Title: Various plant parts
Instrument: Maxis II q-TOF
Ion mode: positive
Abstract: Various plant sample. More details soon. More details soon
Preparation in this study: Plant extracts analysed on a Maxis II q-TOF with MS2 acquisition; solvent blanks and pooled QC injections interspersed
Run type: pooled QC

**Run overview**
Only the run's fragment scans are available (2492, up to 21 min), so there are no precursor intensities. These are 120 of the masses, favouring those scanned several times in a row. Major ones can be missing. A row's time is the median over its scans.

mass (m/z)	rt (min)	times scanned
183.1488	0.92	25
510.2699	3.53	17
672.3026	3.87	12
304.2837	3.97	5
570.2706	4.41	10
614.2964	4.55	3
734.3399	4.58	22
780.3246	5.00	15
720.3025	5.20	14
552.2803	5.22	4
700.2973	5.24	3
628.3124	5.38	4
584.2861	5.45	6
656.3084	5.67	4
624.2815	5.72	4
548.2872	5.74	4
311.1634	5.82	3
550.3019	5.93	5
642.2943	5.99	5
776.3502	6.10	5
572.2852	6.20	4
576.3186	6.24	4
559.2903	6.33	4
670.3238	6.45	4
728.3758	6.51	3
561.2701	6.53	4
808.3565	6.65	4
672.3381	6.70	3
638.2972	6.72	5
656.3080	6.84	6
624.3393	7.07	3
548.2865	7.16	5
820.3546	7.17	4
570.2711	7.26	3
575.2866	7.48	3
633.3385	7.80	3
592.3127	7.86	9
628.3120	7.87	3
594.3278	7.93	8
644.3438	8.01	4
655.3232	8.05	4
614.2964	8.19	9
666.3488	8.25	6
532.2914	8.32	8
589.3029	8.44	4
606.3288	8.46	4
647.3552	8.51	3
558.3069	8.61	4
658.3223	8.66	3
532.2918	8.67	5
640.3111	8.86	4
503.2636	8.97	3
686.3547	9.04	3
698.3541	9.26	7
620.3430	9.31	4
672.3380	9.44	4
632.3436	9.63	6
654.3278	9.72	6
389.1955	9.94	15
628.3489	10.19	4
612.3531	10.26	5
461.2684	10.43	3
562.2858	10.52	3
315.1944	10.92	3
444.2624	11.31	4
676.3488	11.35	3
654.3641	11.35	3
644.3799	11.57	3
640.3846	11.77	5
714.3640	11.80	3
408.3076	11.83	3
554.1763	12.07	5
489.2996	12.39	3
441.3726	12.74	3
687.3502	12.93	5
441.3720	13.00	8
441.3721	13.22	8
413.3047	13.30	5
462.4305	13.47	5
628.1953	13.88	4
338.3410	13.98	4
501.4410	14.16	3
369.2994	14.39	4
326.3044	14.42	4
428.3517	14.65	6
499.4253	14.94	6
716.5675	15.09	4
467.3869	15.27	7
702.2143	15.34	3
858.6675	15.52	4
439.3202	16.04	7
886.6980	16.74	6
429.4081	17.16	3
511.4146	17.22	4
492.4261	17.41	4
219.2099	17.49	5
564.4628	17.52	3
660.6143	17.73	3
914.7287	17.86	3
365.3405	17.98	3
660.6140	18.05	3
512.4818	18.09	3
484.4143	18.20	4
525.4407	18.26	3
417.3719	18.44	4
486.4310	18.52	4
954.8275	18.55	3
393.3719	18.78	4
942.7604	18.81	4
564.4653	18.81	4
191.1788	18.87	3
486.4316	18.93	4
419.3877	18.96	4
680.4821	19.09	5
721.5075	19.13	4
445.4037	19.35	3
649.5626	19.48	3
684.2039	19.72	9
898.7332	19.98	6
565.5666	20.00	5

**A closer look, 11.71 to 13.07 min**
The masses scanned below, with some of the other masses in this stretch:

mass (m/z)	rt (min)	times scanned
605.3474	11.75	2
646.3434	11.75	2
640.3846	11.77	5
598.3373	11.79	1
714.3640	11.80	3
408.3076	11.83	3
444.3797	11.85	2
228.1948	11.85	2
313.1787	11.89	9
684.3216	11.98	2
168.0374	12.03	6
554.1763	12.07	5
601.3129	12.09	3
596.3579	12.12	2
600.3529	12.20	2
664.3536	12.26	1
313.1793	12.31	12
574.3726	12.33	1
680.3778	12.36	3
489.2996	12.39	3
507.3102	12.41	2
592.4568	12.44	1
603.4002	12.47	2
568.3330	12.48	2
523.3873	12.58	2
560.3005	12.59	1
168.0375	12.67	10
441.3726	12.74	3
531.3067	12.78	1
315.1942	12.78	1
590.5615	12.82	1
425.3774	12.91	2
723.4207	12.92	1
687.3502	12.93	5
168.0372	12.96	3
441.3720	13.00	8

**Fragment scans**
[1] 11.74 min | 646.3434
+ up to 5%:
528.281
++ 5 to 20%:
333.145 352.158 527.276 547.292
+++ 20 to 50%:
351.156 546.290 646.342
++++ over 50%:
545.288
Formula candidates: C31H52NO13+, score 0.13. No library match.

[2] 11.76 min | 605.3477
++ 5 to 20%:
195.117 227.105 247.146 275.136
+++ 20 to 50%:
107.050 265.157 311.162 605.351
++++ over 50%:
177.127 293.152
Best ion formula, uncertain: C37H49O7+. Confidence 0.64.
Assigned peaks: 107.050 C7H7O+; 177.127 C12H17O+; 195.117 C15H15+; 227.105 C15H15O2+; 247.146 C19H19+; 265.157 C19H21O+; 293.152 C20H21O2+; 311.162 C20H23O3+; 605.351 C37H49O7+ (precursor)

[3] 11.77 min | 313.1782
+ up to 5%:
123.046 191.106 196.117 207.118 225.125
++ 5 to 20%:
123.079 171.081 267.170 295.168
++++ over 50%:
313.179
Best ion formula, uncertain: C20H25O3+. Confidence 0.82.
Assigned peaks: 123.079 C8H11O+; 171.081 C12H11O+; 191.106 C12H15O2+; 207.118 C16H15+; 225.125 C16H17O+; 295.168 C20H23O2+; 313.179 C20H25O3+ (precursor)

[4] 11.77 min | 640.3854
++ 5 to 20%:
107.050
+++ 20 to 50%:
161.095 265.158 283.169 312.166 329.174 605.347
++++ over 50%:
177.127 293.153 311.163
Likely formula C37H50O8 ([M+NH4]+, ion C37H54NO8+). Confidence 0.92. Likely class: Prenol lipids. This scan alone may not settle the call.
Assigned peaks: 107.050 C7H7O+; 161.095 C11H13O+; 177.127 C12H17O+; 265.158 C19H21O+; 283.169 C19H23O2+; 293.153 C20H21O2+; 311.163 C20H23O3+; 329.174 C20H25O4+; 605.347 C37H49O7+

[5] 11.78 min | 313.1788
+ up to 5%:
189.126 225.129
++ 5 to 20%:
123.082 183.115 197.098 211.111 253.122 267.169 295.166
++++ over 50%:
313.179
Best ion formula, uncertain: C20H25O3+. This scan alone may not settle the call. Confidence 0.88.
Assigned peaks: 123.082 C8H11O+; 183.115 C14H15+; 189.126 C13H17O+; 211.111 C15H15O+; 225.129 C16H17O+; 253.122 C17H17O2+; 295.166 C20H23O2+; 313.179 C20H25O3+ (precursor)

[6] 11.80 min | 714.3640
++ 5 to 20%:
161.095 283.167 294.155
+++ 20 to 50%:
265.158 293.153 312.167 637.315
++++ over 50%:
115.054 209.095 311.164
Likely formula C42H48O9 ([M+NH4]+, ion C42H52NO9+). Confidence 0.84.
Assigned peaks: 115.054 C9H7+; 161.095 C11H13O+; 209.095 C15H13O+; 265.158 C19H21O+; 283.167 C19H23O2+; 293.153 C20H21O2+; 311.164 C20H23O3+; 637.315 C40H45O7+

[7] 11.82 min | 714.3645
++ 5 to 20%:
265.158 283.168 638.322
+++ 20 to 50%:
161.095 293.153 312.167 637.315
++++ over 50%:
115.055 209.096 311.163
Likely formula C42H48O9 ([M+NH4]+, ion C42H52NO9+). Confidence 0.84.
Assigned peaks: 115.055 C9H7+; 161.095 C11H13O+; 209.096 C15H13O+; 265.158 C19H21O+; 283.168 C19H23O2+; 293.153 C20H21O2+; 311.163 C20H23O3+; 637.315 C40H45O7+

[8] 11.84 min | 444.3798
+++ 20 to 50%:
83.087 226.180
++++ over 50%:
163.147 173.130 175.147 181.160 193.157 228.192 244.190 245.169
Best ion formula, uncertain: C29H50NO2+. This scan alone may not settle the call. Confidence 0.85.
Assigned peaks: 83.087 C6H11+; 163.147 C12H19+; 173.130 C13H17+; 175.147 C13H19+; 181.160 C12H21O+; 193.157 C13H21O+; 226.180 C13H24NO2+

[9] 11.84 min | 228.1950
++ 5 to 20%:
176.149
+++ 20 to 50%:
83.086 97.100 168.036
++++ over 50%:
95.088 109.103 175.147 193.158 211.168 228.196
Likely formula C13H22O2 ([M+NH4]+, ion C13H26NO2+). Confidence 0.82.
Assigned peaks: 83.086 C6H11+; 97.100 C7H13+; 175.147 C13H19+; 193.158 C13H21O+; 211.168 C13H23O2+; 228.196 C13H26NO2+ (precursor)

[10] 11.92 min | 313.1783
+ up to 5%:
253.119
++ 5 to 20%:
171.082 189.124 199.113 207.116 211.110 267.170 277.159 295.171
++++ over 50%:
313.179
Likely formula C20H24O3 ([M+H]+, ion C20H25O3+). Confidence 0.73.
Assigned peaks: 171.082 C12H11O+; 199.113 C14H15O+; 207.116 C16H15+; 211.110 C15H15O+; 253.119 C17H17O2+; 277.159 C20H21O+; 295.171 C20H23O2+; 313.179 C20H25O3+ (precursor)

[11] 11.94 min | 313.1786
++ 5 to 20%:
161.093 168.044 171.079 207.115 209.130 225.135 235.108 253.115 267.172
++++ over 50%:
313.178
Best ion formula, uncertain: C20H25O3+. Confidence 0.79.
Assigned peaks: 171.079 C12H11O+; 207.115 C16H15+; 209.130 C16H17+; 267.172 C19H23O+; 313.178 C20H25O3+ (precursor)

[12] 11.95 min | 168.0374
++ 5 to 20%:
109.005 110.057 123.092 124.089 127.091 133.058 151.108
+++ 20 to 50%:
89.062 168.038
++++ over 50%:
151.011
Losses from the precursor: NH3 to 151.011. No formula scored well. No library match.

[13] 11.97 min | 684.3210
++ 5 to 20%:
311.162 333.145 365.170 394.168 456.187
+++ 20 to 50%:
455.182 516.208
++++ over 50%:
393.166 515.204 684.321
Formula candidates: C33H50NO14+, score 0.14. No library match.

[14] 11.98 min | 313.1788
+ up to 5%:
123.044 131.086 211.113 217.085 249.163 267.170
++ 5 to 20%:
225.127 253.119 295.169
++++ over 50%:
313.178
Likely formula C20H24O3 ([M+H]+, ion C20H25O3+). Confidence 0.78.
Assigned peaks: 123.044 C7H7O2+; 131.086 C10H11+; 211.113 C15H15O+; 217.085 C13H13O3+; 225.127 C16H17O+; 249.163 C19H21+; 253.119 C17H17O2+; 295.169 C20H23O2+; 313.178 C20H25O3+ (precursor)

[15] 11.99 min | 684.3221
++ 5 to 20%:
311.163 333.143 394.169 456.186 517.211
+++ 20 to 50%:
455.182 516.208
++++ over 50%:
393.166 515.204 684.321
Formula candidates: C33H50NO14+, score 0.18. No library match.

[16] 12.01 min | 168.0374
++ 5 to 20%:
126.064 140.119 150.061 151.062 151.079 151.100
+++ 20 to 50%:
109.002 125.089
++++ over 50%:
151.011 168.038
Best ion formula, uncertain: C4H7N3NaO3+. Confidence 0.63.
Candidates for C4H7N3O3 [M+Na]+, with the chance of each: N-(carbamoylcarbamoyl)acetamide, CC(=O)NC(=O)NC(N)=O: 0.50; none of these: 0.50
Assigned peaks: 151.011 C4H4N2NaO3+; 168.038 C4H7N3NaO3+ (precursor)

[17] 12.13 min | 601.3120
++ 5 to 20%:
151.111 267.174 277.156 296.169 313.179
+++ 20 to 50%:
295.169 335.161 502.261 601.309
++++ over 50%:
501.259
Best ion formula, uncertain: C35H46NaO7+. Confidence 0.51.
Assigned peaks: 151.111 C10H15O+; 601.309 C35H46NaO7+ (precursor)

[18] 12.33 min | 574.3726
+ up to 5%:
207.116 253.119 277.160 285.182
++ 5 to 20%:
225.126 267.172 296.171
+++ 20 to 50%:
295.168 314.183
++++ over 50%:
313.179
Best ion formula, uncertain: C33H52NO7+. Confidence 0.51.
Assigned peaks: 225.126 C16H17O+; 267.172 C19H23O+; 277.160 C20H21O+; 295.168 C20H23O2+; 313.179 C20H25O3+

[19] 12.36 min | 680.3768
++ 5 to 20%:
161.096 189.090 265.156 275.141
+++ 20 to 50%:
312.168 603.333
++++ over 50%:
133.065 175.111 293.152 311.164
Likely formula C39H50O9 ([M+NH4]+, ion C39H54NO9+). Confidence 0.96. Likely class: Prenol lipids.
Assigned peaks: 133.065 C9H9O+; 161.096 C11H13O+; 175.111 C12H15O+; 189.090 C12H13O2+; 265.156 C19H21O+; 275.141 C20H19O+; 293.152 C20H21O2+; 311.164 C20H23O3+; 603.333 C37H47O7+

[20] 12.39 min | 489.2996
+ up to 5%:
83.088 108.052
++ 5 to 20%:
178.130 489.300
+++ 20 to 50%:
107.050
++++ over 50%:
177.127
Best ion formula, uncertain: C32H41O4+. Another ion of the same compound would help confirm this. Confidence 0.87.
Assigned peaks: 107.050 C7H7O+; 177.127 C12H17O+; 489.300 C32H41O4+ (precursor)

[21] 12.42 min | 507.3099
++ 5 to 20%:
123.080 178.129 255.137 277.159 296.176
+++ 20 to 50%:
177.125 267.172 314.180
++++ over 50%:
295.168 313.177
The ion is C32H43O5+. Confidence 0.91.
Assigned peaks: 123.080 C8H11O+; 177.125 C12H17O+; 255.137 C17H19O2+; 267.172 C19H23O+; 277.159 C20H21O+; 295.168 C20H23O2+; 313.177 C20H25O3+

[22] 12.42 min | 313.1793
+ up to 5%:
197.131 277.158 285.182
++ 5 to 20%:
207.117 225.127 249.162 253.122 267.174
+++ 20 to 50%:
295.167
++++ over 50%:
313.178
The ion is C20H25O3+. This scan alone may not settle the call. Confidence 0.95.
Assigned peaks: 197.131 C15H17+; 207.117 C16H15+; 225.127 C16H17O+; 249.162 C19H21+; 253.122 C17H17O2+; 267.174 C19H23O+; 277.158 C20H21O+; 285.182 C19H25O2+; 295.167 C20H23O2+; 313.178 C20H25O3+ (precursor)

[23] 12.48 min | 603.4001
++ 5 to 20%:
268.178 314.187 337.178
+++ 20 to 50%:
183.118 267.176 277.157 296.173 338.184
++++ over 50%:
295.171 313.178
The ion is C34H55N2O7+. Another ion of the same compound would help confirm this. Confidence 0.97.
Assigned peaks: 183.118 C14H15+; 267.176 C19H23O+; 295.171 C20H23O2+; 337.178 C17H25N2O5+

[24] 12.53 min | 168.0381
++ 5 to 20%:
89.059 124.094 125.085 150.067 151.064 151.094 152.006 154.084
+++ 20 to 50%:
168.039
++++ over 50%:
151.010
Losses from the precursor: NH3 to 151.010. Small ions: 89.059 C4H9O2+. No formula scored well. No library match.

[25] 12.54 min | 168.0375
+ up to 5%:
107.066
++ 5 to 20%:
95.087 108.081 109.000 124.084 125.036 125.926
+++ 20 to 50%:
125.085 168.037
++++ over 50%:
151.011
Losses from the precursor: NH3 to 151.011. Formula candidates: C4H7N3NaO3+, score 0.15. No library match.

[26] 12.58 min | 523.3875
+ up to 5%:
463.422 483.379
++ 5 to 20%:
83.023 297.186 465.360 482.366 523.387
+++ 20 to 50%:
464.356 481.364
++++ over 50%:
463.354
Small ions: 83.023 C3H3N2O+. Formula candidates: C33H51N2O3+, score 0.20. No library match.

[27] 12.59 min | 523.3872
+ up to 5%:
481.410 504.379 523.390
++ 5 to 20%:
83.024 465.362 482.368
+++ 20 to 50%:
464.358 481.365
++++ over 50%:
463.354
Small ions: 83.024 C3H3N2O+. Formula candidates: C26H56N2O6P+, score 0.09. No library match.

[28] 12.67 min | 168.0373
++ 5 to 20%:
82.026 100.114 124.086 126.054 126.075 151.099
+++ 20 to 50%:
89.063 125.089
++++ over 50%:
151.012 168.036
No formula scored well. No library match.

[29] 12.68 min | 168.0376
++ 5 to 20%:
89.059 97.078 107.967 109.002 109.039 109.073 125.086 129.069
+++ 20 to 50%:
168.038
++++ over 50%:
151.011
Losses from the precursor: NH3 to 151.011. Small ions: 89.059 C4H9O2+. Formula candidates: C4H7N3NaO3+, score 0.10. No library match.

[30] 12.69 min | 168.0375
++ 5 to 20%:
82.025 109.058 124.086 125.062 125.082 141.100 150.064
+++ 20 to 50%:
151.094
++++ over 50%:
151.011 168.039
Losses from the precursor: NH3 to 151.011. Formula candidates: C4H7N3NaO3+, score 0.09. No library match.

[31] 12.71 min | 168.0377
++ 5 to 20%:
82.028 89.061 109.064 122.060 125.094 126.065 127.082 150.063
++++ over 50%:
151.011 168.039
Best ion formula, uncertain: C4H7N3NaO3+. Confidence 0.63.
Candidates for C4H7N3O3 [M+Na]+, with the chance of each: N-(carbamoylcarbamoyl)acetamide, CC(=O)NC(=O)NC(N)=O: 0.50; none of these: 0.50
Assigned peaks: 82.028 C4H4NO+; 151.011 C4H4N2NaO3+; 168.039 C4H7N3NaO3+ (precursor)

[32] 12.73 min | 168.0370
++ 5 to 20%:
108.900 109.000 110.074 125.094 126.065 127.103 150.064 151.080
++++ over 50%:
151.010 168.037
Losses from the precursor: NH3 to 151.010. Formula candidates: C4H7N3NaO3+, score 0.11. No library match.

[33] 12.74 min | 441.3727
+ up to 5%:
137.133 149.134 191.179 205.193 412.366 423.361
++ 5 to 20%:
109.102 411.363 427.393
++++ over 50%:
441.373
Likely formula C30H48O2 ([M+H]+, ion C30H49O2+). Confidence 0.83.
Candidates for C30H48O2 [M+H]+, with the chance of each: Canophyllal, CC1C(=O)CCC2C1(C)CCC1C2(C)CCC2(C)C3CC(C)(C)CCC3(C=O)CCC12C: 0.15; CC1C(=O)CCC2C1(C)CCC1(C)C3CCC4(C=O)CCC(C)(C)CC4C3(C)CCC21C: 0.04; CC1CCC(=O)C2C1(C)CCC1C23CCC2(C)C4CC(C)(C)CCC4(C)CCC12COC3: 0.03; none of these: 0.78
Assigned peaks: 109.102 C8H13+; 137.133 C10H17+; 149.134 C11H17+; 191.179 C14H23+; 205.193 C15H25+; 411.363 C29H47O+; 423.361 C30H47O+; 441.373 C30H49O2+ (precursor)

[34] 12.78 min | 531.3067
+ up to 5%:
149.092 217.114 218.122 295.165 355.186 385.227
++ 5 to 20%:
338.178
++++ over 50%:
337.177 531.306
Best ion formula, uncertain: C32H44NaO5+. Another ion of the same compound would help confirm this. Confidence 0.75.

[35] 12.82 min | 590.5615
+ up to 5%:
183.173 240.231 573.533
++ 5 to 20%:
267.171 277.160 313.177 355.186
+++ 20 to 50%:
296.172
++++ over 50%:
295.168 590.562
Formula candidates: C37H72N3O2+, score 0.47. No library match.

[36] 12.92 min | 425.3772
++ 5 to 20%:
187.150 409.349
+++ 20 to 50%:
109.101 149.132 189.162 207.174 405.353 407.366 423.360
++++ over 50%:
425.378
The ion is C30H49O+. Confidence 0.98.
Assigned peaks: 109.101 C8H13+; 149.132 C11H17+; 187.150 C14H19+; 189.162 C14H21+; 207.174 C14H23O+; 407.366 C30H47+; 409.349 C29H45O+; 425.378 C30H49O+ (precursor)

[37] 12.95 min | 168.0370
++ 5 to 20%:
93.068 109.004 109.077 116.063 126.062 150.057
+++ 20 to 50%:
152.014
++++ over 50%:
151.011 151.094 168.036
Losses from the precursor: NH3 to 151.011. No formula scored well. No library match.

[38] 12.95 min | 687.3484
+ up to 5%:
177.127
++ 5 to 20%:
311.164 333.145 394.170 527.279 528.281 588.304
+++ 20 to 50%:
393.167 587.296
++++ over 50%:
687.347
Likely formula C39H52O9 ([M+Na]+, ion C39H52NaO9+). Confidence 0.94. Likely class: Prenol lipids.
Assigned peaks: 177.127 C12H17O+; 687.347 C39H52NaO9+ (precursor)

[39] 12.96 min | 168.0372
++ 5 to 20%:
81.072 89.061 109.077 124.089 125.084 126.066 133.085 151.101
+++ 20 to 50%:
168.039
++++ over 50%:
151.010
Losses from the precursor: NH3 to 151.010. No formula scored well. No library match.

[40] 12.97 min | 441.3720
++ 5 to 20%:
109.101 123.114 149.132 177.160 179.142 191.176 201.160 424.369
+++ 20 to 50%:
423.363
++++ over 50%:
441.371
Likely formula C30H48O2 ([M+H]+, ion C30H49O2+). Confidence 0.83.
Assigned peaks: 109.101 C8H13+; 149.132 C11H17+; 179.142 C12H19O+; 423.363 C30H47O+; 441.371 C30H49O2+ (precursor)

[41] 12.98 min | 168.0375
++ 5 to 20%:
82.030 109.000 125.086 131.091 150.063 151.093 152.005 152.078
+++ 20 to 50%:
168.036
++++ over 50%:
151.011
Losses from the precursor: NH3 to 151.011. Formula candidates: C4H7N3NaO3+, score 0.14. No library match.

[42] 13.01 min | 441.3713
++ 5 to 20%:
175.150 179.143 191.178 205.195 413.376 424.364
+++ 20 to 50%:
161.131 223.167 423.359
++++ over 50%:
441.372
The ion is C30H49O2+. Confidence 1.00. Likely class: Prenol lipids.
Assigned peaks: 161.131 C12H17+; 175.150 C13H19+; 179.143 C12H19O+; 191.178 C14H23+; 205.195 C15H25+; 223.167 C14H23O2+; 413.376 C29H49O+; 423.359 C30H47O+; 441.372 C30H49O2+ (precursor)

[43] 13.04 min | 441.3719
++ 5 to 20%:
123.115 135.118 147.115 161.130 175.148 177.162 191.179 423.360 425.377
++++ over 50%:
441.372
Likely formula C30H48O2 ([M+H]+, ion C30H49O2+). Confidence 0.71. Likely class: Prenol lipids.
Assigned peaks: 123.115 C9H15+; 135.118 C10H15+; 147.115 C11H15+; 175.148 C13H19+; 177.162 C13H21+; 191.179 C14H23+; 423.360 C30H47O+; 441.372 C30H49O2+ (precursor)

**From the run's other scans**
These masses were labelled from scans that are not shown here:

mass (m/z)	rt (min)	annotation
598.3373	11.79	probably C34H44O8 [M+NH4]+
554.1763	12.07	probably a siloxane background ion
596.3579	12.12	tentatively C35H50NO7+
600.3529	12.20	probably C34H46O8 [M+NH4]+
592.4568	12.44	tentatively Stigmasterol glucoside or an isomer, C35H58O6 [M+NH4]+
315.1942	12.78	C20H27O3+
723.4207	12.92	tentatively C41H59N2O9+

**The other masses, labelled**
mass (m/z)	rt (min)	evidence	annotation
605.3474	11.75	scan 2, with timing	probably [M+H-H2O]+ of the molecule that gives 640.3846 (C37H50O8)
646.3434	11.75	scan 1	unassigned
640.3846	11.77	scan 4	probably C37H50O8 [M+NH4]+
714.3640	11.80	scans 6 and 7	probably C42H48O9 [M+NH4]+
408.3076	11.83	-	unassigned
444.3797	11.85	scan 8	tentatively C29H50NO2+
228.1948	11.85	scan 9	probably C13H22O2 [M+NH4]+
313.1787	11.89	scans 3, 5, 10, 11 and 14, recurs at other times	probably C20H24O3 [M+H]+ (perhaps background, or a peak's tail)
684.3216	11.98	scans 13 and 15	unassigned
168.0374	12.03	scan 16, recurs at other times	tentatively C4H7N3NaO3+ (perhaps background, or a peak's tail)
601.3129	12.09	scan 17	tentatively C35H46NaO7+
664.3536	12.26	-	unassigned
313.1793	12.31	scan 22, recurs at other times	probably C20H25O3+ (perhaps background, or a peak's tail)
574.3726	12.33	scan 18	tentatively C33H52NO7+
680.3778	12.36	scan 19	probably C39H50O9 [M+NH4]+
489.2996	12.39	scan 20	tentatively C32H41O4+
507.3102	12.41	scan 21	C32H43O5+
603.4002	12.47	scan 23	probably C34H55N2O7+
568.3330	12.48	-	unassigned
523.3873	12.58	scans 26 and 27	unassigned
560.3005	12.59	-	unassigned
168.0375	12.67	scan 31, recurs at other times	tentatively C4H7N3NaO3+ (perhaps background, or a peak's tail)
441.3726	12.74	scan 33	probably C30H48O2 [M+H]+
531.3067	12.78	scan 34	tentatively C32H44NaO5+
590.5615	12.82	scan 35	unassigned
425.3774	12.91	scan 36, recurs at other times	C30H49O+ (perhaps background, or a peak's tail)
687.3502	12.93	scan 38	probably C39H52O9 [M+Na]+
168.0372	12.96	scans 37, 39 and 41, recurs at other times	unassigned (perhaps background, or a peak's tail)
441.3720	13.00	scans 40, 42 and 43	probably C30H48O2 [M+H]+

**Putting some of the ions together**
- At 11.77 min, 2 masses probably come from one molecule, C37H50O8: 640.3846 [M+NH4]+ and 605.3474 [M+H-H2O]+.